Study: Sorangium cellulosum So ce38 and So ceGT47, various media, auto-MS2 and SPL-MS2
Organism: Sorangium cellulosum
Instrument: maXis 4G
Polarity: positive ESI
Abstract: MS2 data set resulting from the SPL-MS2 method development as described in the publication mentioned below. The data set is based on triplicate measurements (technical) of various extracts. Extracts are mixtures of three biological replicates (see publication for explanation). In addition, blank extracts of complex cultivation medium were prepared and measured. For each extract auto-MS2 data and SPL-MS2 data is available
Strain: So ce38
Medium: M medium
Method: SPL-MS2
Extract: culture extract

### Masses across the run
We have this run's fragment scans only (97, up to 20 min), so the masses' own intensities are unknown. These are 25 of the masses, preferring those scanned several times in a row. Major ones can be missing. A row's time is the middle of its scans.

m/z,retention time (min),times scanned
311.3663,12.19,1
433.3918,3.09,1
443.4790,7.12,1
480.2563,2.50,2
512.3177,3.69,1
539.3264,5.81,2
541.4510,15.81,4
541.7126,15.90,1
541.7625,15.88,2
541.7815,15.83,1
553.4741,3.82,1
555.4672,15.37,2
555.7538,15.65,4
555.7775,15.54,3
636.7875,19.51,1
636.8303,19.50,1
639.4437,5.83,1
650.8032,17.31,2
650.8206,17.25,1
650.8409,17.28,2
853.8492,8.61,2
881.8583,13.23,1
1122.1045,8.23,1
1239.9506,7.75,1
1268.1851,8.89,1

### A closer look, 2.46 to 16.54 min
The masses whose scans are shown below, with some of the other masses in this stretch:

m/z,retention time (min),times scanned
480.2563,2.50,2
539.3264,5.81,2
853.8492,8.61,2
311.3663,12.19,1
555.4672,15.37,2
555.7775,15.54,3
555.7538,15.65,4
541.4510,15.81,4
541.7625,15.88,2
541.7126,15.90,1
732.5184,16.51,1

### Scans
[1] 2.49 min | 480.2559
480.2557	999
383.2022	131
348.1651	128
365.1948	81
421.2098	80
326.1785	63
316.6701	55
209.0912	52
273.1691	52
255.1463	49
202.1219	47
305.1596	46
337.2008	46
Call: Best ion formula, uncertain: C21H34N7O6+. A better scan would help confirm this.
Peak formulas, by exact mass: 202.1219 C13H16NO+; 209.0912 C10H13N2O3+; 305.1596 C15H21N4O3+; 326.1785 C9H24N7O6+; 383.2022 C16H27N6O5+ (C5H7NO lost); 421.2098 C20H29N4O6+ (CH5N3 lost); 480.2557 C21H34N7O6+ precursor
Structure candidates for C21H33N7O6 [M+H]+, most likely first: N=C(N)NCCCC(NC(=O)C1CCCN1C(=O)C1CCC(=O)N1)C(=O)N1CCCC1C(=O)O (in silico) 14%; other 86%

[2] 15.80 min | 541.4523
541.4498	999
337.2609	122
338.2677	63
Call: Best ion formula, uncertain: C38H57N2+. A better scan would help confirm this.

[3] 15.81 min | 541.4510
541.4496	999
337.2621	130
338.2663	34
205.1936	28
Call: C38H57N2+; most likely C38H56N2 as [M+H]+. No structure assigned.
Peak formulas, by exact mass: 205.1936 C15H25+; 337.2621 C23H33N2+; 541.4496 C38H57N2+ precursor
Structure candidates for C38H56N2 [M+H]+, most likely first: Sandacrabin A, CC(C)=CCCC(C)=CCCC(C)=CCn1c(C=C(C)CCC=C(C)CCC=C(C)C)nc2cc(C)c(C)cc21 48%; other 52%

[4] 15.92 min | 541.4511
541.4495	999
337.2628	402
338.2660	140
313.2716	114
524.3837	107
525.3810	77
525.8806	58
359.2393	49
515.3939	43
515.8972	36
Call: Best ion formula, uncertain: C38H57N2+. A better scan would help confirm this.

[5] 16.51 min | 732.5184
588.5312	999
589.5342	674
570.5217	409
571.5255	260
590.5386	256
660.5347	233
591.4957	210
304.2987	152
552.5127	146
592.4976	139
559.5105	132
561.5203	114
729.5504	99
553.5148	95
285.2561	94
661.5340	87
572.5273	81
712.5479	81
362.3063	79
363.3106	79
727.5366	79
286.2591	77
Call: A weak lead: PE 34:2;O, C39H74NO9P, [M+H]+.
Peak formulas, by exact mass: 285.2561 C21H33+; 304.2987 C21H38N+; 362.3063 C23H40NO2+; 363.3106 C20H43O5+; 552.5127 C38H66NO+; 553.5148 C35H69O4+; 559.5105 C37H67O3+; 561.5203 C37H69O3+; 591.4957 C37H67O5+; 660.5347 C37H75NO6P+ (C2O3 lost)

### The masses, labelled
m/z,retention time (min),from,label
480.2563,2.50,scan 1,tentatively C21H34N7O6+
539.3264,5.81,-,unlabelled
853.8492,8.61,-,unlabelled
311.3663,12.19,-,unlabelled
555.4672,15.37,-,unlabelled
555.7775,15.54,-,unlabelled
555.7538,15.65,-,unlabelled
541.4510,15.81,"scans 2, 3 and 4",probably C38H56N2 [M+H]+
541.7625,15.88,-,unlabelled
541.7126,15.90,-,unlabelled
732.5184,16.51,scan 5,"tentatively PE 34:2;O, C39H74NO9P [M+H]+"